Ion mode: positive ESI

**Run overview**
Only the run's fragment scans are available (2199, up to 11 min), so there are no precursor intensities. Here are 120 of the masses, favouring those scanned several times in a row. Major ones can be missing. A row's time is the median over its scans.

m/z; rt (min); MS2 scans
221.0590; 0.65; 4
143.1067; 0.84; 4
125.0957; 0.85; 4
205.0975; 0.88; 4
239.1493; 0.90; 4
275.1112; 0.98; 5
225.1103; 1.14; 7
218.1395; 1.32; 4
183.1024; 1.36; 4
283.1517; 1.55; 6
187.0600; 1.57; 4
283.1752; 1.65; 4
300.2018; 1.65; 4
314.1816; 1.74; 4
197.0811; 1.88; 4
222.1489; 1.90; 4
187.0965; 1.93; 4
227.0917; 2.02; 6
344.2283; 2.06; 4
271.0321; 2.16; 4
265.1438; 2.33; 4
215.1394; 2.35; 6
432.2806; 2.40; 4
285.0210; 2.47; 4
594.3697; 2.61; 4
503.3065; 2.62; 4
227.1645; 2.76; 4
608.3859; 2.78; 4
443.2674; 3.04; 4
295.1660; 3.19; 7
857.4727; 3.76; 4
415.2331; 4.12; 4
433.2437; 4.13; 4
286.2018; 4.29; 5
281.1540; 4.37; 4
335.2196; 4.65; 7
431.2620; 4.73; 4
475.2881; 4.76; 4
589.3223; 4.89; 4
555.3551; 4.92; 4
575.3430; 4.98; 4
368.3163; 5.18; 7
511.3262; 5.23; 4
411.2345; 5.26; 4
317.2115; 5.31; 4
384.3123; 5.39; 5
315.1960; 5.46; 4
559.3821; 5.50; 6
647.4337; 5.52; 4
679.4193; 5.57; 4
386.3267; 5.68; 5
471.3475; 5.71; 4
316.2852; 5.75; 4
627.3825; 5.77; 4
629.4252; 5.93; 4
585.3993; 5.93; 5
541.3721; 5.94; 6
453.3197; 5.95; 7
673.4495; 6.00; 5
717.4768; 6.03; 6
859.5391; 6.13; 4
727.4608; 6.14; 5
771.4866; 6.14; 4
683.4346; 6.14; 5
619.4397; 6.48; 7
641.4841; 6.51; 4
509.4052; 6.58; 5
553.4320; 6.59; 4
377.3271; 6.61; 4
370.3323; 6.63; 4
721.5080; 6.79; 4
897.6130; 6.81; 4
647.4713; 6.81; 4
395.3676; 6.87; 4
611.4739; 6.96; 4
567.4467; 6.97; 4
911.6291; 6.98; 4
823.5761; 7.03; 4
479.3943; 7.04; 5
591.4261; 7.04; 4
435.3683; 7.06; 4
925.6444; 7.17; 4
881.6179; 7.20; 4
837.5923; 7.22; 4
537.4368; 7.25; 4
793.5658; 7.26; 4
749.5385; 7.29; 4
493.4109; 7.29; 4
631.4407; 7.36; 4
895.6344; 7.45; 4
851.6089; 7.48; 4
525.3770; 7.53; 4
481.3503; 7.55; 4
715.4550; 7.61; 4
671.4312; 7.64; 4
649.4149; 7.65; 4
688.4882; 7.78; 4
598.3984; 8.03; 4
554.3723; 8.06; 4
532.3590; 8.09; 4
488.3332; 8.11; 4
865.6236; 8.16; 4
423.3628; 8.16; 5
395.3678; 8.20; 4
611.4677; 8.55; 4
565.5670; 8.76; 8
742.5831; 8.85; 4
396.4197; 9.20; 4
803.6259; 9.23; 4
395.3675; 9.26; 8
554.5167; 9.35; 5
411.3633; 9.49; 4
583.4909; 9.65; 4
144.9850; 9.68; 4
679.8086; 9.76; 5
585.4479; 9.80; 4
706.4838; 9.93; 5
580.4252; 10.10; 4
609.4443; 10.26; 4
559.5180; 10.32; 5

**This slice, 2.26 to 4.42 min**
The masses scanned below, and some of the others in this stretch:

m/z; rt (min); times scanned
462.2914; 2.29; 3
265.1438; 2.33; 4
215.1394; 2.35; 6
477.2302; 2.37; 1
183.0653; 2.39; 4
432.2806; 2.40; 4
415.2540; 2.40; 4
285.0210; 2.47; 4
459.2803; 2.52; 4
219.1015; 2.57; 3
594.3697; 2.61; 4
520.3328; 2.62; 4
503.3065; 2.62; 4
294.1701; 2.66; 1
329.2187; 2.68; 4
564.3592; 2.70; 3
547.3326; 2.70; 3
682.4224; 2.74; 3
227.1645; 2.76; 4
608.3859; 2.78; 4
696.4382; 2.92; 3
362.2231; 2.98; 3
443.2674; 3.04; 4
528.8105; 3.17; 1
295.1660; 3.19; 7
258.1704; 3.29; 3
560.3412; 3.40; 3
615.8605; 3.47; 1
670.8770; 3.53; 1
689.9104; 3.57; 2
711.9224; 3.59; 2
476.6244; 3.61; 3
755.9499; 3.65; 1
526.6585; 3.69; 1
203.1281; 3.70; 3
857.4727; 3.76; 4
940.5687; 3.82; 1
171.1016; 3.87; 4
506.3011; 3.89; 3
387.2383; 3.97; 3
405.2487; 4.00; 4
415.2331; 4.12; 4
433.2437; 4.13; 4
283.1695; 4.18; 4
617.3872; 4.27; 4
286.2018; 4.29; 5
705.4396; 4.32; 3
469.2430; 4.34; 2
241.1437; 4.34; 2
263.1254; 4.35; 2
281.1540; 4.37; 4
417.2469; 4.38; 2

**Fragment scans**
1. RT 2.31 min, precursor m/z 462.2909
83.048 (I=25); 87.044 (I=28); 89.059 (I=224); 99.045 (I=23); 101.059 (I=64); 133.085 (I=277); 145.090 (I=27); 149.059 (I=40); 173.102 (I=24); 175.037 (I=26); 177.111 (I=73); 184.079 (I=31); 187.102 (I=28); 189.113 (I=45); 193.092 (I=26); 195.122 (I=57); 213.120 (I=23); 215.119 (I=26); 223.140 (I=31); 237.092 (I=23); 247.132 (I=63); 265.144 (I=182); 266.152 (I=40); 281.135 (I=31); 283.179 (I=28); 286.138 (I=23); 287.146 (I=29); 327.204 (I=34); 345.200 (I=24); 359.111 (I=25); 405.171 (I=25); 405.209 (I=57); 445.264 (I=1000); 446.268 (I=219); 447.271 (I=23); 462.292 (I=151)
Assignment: Peaks explained: 445.264 C19H41O11+, 133.085 C6H13O3+. C19H44NO11+; most likely C19H40O11 as [M+NH4]+. No structure assigned. Class: Glycerolipids.
Candidates for C19H40O11 [M+NH4]+, with the chance of each: OCCOCCOCCOCCOCCOCC(O)COCCOCCOCCO (in silico) 0.06 | OCCOCCOCCOCCOCC(O)COCCOCCOCCOCCO (in silico) 0.04 | none of these 0.90

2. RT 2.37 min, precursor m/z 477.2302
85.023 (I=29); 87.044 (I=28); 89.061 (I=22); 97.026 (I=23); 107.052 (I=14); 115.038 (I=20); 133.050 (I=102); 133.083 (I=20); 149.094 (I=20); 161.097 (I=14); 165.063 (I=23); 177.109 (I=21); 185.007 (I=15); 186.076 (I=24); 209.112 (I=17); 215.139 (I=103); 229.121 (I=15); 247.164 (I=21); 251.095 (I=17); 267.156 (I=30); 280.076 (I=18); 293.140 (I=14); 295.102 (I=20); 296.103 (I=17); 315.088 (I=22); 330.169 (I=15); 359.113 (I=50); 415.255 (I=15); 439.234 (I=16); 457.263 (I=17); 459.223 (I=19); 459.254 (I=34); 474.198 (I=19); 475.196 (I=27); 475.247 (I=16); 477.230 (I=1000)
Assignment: Small ions: 115.038 C5H7O3+, 87.044 C4H7O2+. No confident formula. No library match.

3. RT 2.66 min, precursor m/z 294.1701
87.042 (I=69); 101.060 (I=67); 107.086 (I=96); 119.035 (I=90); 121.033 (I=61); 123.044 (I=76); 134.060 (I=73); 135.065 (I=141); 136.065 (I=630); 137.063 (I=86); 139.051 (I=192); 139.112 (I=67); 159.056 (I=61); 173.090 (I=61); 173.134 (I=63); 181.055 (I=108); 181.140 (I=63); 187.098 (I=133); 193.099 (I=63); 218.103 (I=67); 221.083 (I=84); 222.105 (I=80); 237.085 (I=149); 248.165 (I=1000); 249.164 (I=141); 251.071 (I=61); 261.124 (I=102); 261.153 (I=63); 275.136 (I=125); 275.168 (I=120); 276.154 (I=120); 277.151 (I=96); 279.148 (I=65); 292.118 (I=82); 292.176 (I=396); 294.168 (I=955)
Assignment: Precursor loses CH2O2 to 248.165. Fragments: 248.165 C15H22NO2+, 135.065 C5H11O4+, 123.044 C7H7O2+, 107.086 C8H11+. Tentative composition C16H24NO4+.

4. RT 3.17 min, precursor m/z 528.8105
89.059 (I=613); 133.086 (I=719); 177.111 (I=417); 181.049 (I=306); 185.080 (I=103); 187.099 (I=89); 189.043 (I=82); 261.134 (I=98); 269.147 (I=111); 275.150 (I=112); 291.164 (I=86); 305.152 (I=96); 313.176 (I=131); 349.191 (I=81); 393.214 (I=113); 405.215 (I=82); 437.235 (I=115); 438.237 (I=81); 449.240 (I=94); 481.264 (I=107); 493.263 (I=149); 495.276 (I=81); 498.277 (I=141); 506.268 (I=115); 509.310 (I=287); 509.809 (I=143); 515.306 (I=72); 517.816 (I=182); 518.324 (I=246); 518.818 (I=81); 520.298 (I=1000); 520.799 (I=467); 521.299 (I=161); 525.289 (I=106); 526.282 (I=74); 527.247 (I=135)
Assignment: Small ions: 133.086 C6H13O3+, 89.059 C4H9O2+. No confident formula. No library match.

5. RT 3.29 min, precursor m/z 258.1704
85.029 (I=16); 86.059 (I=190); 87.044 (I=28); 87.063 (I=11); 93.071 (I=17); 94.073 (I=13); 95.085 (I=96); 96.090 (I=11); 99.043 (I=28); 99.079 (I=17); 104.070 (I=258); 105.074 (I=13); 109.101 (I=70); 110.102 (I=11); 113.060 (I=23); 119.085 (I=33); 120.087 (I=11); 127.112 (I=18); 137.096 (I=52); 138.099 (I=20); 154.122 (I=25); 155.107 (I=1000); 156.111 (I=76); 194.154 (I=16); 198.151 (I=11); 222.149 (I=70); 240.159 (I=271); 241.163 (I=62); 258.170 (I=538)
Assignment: C13H24NO4+; most likely C13H23NO4 as [M+H]+. No structure assigned.

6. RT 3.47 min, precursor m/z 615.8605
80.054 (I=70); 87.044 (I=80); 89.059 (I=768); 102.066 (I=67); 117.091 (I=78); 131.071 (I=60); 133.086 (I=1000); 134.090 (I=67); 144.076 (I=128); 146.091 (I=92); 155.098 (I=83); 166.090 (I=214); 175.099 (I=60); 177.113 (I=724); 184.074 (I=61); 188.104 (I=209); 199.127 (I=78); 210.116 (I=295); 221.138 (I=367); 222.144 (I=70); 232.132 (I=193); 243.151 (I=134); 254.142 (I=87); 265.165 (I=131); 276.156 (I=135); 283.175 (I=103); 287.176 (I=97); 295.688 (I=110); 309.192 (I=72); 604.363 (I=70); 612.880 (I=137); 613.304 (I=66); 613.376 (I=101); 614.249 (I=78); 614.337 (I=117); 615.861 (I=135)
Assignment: Small ions: 144.076 C5H10N3O2+, 133.086 C6H13O3+, 117.091 C6H13O2+, 87.044 C4H7O2+. No confident formula. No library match.

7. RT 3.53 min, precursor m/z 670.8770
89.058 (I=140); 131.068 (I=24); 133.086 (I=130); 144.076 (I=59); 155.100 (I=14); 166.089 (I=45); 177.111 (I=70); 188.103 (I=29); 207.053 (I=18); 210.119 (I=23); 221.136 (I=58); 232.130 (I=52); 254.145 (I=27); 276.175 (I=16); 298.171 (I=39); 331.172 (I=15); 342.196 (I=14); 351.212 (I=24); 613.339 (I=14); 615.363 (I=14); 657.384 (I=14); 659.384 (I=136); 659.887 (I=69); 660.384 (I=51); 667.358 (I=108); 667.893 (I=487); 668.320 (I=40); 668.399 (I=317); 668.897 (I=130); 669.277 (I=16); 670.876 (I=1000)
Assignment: Small ions: 144.076 C5H10N3O2+, 133.086 C6H13O3+. No confident formula. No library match.

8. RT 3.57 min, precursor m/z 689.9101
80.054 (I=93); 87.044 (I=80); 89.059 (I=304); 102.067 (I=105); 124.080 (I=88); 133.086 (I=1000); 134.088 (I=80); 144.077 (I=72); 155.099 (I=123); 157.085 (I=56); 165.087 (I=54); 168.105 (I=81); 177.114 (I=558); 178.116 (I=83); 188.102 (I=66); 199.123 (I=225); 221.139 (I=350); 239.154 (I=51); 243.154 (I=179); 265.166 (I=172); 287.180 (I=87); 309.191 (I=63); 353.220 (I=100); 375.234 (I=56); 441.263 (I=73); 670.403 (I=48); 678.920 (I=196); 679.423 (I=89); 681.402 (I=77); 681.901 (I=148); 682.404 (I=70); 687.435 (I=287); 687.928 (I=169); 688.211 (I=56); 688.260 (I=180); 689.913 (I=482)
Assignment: Small ions: 133.086 C6H13O3+, 89.059 C4H9O2+, 87.044 C4H7O2+. No confident formula. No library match.

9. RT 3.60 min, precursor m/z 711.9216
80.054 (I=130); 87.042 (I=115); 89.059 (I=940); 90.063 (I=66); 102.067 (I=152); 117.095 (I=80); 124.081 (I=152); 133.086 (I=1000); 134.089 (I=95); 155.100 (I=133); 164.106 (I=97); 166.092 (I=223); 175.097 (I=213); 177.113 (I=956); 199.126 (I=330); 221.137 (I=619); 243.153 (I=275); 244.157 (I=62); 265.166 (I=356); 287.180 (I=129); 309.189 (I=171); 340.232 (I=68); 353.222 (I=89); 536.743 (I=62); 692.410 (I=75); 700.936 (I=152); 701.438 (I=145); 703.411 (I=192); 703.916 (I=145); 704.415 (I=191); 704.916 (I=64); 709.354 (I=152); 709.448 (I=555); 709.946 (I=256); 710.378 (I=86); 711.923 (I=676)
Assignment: Small ions: 133.086 C6H13O3+, 89.059 C4H9O2+. No confident formula. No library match.

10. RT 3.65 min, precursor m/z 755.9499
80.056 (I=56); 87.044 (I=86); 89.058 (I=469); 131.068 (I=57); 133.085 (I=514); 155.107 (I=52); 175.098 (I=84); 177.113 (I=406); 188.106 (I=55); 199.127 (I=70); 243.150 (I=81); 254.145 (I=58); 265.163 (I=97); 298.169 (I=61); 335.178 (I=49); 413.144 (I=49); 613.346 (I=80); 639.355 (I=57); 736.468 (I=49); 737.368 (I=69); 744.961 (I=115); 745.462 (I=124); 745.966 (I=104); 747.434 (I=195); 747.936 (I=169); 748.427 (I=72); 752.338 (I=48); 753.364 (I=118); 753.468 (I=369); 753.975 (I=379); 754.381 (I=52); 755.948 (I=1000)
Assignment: Small ions: 155.107 C9H15O2+, 87.044 C4H7O2+. No confident formula. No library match.

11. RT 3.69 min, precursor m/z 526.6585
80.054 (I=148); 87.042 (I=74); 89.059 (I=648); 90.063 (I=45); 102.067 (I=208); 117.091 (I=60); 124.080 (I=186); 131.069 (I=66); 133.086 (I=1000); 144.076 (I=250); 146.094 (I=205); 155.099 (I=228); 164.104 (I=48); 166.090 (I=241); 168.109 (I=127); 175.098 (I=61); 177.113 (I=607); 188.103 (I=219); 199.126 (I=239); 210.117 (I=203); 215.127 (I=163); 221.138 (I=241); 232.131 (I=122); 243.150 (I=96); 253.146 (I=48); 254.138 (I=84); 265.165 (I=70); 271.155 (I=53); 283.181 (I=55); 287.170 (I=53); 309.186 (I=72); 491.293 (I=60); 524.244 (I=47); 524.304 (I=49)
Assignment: Small ions: 144.076 C5H10N3O2+, 133.086 C6H13O3+, 117.091 C6H13O2+, 89.059 C4H9O2+. No confident formula. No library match.

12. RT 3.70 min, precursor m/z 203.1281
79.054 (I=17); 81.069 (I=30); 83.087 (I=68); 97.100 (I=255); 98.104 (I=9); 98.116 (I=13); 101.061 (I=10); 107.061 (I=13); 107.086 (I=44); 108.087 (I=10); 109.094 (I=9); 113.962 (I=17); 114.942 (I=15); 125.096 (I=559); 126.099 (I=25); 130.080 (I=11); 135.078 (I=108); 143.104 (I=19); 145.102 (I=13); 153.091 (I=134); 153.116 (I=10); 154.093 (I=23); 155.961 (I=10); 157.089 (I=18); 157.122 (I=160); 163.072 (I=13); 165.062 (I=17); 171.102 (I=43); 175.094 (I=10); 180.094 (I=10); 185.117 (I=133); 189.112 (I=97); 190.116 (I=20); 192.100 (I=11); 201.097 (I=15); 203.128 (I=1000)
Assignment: Assigned product ions: 125.096 C8H13O+, 97.100 C7H13+. C10H19O4+; most likely C10H18O4 as [M+H]+. No structure assigned.
Candidates for C10H18O4 [M+H]+, with the chance of each: COC(=O)CCCCCCCC(=O)O 0.48 | Sebacic acid, O=C(O)CCCCCCCCC(=O)O 0.19 | none of these 0.33

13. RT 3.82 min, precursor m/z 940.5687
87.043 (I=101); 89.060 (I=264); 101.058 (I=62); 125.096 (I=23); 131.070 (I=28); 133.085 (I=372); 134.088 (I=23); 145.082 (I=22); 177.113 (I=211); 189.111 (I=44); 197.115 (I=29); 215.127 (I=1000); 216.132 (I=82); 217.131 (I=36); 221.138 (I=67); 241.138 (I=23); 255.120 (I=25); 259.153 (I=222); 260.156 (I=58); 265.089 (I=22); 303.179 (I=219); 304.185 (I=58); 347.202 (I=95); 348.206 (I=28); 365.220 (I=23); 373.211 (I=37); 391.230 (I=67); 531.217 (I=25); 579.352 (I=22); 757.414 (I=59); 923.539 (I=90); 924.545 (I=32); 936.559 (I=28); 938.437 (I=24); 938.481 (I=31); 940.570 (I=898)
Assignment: Small ions: 89.060 C4H9O2+, 87.043 C4H7O2+. No confident formula. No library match.

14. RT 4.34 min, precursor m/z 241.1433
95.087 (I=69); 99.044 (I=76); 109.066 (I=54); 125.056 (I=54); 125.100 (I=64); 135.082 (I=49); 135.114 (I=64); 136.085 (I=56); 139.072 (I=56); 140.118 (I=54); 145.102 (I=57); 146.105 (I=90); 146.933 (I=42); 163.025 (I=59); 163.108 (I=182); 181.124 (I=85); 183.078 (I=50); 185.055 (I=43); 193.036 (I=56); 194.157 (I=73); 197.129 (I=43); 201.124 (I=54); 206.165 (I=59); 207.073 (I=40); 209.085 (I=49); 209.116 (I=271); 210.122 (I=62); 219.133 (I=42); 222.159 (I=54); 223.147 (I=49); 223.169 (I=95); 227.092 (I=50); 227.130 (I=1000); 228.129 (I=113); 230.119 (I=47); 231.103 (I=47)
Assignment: Precursor loses CH4O to 209.116. Fragment formulas: 209.116 C12H17O3+, 99.044 C5H7O2+. Tentative composition C13H21O4+.

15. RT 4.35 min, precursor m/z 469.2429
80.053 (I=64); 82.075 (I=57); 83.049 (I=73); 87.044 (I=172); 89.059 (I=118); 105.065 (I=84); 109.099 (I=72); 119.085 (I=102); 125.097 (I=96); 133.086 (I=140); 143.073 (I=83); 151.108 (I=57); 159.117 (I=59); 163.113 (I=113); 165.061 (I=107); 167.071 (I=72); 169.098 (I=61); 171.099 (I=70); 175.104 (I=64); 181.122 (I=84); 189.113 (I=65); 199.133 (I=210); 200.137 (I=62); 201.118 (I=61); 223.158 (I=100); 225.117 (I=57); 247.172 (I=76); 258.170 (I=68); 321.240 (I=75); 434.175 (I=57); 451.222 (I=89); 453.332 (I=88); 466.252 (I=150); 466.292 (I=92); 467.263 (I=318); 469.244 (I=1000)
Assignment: Small ions: 159.117 C12H15+, 133.086 C6H13O3+, 105.065 C3H9N2O2+, 87.044 C4H7O2+, 83.049 C5H7O+. No confident formula. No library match.

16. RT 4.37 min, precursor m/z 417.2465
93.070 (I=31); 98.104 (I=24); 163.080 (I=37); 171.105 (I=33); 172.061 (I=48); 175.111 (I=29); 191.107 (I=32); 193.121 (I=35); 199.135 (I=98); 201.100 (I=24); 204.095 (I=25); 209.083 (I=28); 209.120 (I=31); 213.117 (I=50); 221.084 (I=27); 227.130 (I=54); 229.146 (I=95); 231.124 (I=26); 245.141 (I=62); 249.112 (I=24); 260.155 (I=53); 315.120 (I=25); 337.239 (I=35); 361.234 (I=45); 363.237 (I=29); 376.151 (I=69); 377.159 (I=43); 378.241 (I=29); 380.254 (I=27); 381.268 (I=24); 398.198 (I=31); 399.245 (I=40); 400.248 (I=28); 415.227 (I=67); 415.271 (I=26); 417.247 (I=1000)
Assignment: Precursor loses HCl to 381.268. Small ions: 93.070 C7H9+. No confident formula. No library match.

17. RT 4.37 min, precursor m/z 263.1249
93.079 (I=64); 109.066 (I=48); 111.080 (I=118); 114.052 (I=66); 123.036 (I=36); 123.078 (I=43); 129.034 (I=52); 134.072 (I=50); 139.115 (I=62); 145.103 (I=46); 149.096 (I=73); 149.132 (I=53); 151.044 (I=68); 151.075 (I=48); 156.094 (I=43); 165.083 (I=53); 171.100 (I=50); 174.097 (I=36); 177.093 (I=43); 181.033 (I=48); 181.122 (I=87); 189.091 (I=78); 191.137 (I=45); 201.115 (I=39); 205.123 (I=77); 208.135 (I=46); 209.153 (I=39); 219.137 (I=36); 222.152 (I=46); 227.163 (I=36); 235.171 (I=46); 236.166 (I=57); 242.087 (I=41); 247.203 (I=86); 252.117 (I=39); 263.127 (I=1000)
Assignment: Small ions: 149.132 C11H17+, 149.096 C10H13O+, 111.080 C7H11O+. No confident formula. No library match.

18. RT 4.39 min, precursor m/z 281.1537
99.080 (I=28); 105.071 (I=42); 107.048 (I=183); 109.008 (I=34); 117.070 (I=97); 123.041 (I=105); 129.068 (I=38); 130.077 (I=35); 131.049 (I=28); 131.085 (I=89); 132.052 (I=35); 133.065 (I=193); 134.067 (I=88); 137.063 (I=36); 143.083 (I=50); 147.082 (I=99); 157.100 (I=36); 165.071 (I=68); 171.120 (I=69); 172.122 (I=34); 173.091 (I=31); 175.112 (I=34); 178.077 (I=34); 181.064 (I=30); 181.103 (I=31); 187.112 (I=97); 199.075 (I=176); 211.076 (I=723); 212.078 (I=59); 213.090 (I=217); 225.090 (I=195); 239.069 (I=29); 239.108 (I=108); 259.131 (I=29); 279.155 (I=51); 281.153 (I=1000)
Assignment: Precursor loses C4H8 to 225.090, C5H8 to 213.090. Fragment formulas: 213.090 C14H13O2+, 211.076 C14H11O2+. C19H21O2+; most likely C19H20O2 as [M+H]+. No structure assigned.
Candidates for C19H20O2 [M+H]+, with the chance of each: Oc1ccc2cc1Oc1ccc(cc1)CCCC=CCC2 0.37 | none of these 0.63

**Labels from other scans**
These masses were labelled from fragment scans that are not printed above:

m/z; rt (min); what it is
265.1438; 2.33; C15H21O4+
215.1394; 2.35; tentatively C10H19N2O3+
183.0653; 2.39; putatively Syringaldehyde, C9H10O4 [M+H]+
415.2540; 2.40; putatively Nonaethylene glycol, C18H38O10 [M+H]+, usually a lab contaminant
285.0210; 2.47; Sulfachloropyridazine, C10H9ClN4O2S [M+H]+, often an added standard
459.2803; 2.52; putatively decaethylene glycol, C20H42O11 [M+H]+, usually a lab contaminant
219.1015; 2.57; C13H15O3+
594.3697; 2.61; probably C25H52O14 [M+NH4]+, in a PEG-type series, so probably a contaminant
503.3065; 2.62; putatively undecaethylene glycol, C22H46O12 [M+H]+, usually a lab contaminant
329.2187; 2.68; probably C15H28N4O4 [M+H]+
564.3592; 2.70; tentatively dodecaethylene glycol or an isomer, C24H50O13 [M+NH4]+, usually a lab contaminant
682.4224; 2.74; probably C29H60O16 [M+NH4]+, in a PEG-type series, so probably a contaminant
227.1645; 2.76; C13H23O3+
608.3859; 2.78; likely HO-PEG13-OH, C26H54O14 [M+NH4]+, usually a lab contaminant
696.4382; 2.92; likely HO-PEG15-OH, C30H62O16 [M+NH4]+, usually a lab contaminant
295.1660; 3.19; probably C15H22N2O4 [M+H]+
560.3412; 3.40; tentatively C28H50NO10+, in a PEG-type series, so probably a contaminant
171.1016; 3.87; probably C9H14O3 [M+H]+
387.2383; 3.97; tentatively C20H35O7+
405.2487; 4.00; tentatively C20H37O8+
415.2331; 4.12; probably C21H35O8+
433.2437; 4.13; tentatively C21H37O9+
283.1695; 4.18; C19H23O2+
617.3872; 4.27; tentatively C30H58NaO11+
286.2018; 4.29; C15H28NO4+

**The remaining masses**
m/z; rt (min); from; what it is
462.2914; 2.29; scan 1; probably C19H40O11 [M+NH4]+
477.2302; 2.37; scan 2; unknown
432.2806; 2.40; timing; probably [M+NH4]+ of the molecule that gives 415.2540 (putatively Nonaethylene glycol), usually a lab contaminant
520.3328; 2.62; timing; probably [M+NH4]+ of the molecule that gives 503.3065 (putatively undecaethylene glycol), usually a lab contaminant
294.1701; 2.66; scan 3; tentatively C16H24NO4+
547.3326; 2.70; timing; probably [M+H]+ of the molecule that gives 564.3592 (tentatively dodecaethylene glycol or an isomer), usually a lab contaminant
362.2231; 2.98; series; probably an ethoxylated polymer, one of a series with steps of C2H4O
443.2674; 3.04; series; probably an ethoxylated polymer, one of a series with steps of C2H4O
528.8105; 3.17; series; probably an ethoxylated polymer, one of a series with steps of C2H4O
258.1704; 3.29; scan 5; probably C13H23NO4 [M+H]+
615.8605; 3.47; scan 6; unknown
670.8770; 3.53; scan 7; unknown
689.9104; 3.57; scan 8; unknown
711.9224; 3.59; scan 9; unknown
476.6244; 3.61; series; probably an ethoxylated polymer, one of a series with steps of C2H4O
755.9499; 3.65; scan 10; unknown
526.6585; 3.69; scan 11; unknown
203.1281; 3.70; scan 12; probably C10H18O4 [M+H]+
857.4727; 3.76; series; probably an ethoxylated polymer, one of a series with steps of C2H4O
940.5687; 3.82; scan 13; unknown
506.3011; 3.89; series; probably an ethoxylated polymer, one of a series with steps of C2H4O
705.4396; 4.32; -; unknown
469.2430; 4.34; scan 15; unknown
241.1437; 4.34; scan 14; tentatively C13H21O4+
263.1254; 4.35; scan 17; unknown
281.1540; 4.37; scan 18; probably C19H20O2 [M+H]+
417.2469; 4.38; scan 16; unknown

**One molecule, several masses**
- At 2.40 min, 2 masses probably come from one molecule, putatively Nonaethylene glycol (C18H38O10), usually a lab contaminant: 415.2540 [M+H]+ and 432.2806 [M+NH4]+.
- At 2.62 min, 2 masses probably come from one molecule, putatively undecaethylene glycol (C22H46O12), usually a lab contaminant: 503.3065 [M+H]+ and 520.3328 [M+NH4]+.
- At 2.70 min, 2 masses probably come from one molecule, tentatively dodecaethylene glycol or an isomer (C24H50O13), usually a lab contaminant: 564.3592 [M+NH4]+ and 547.3326 [M+H]+.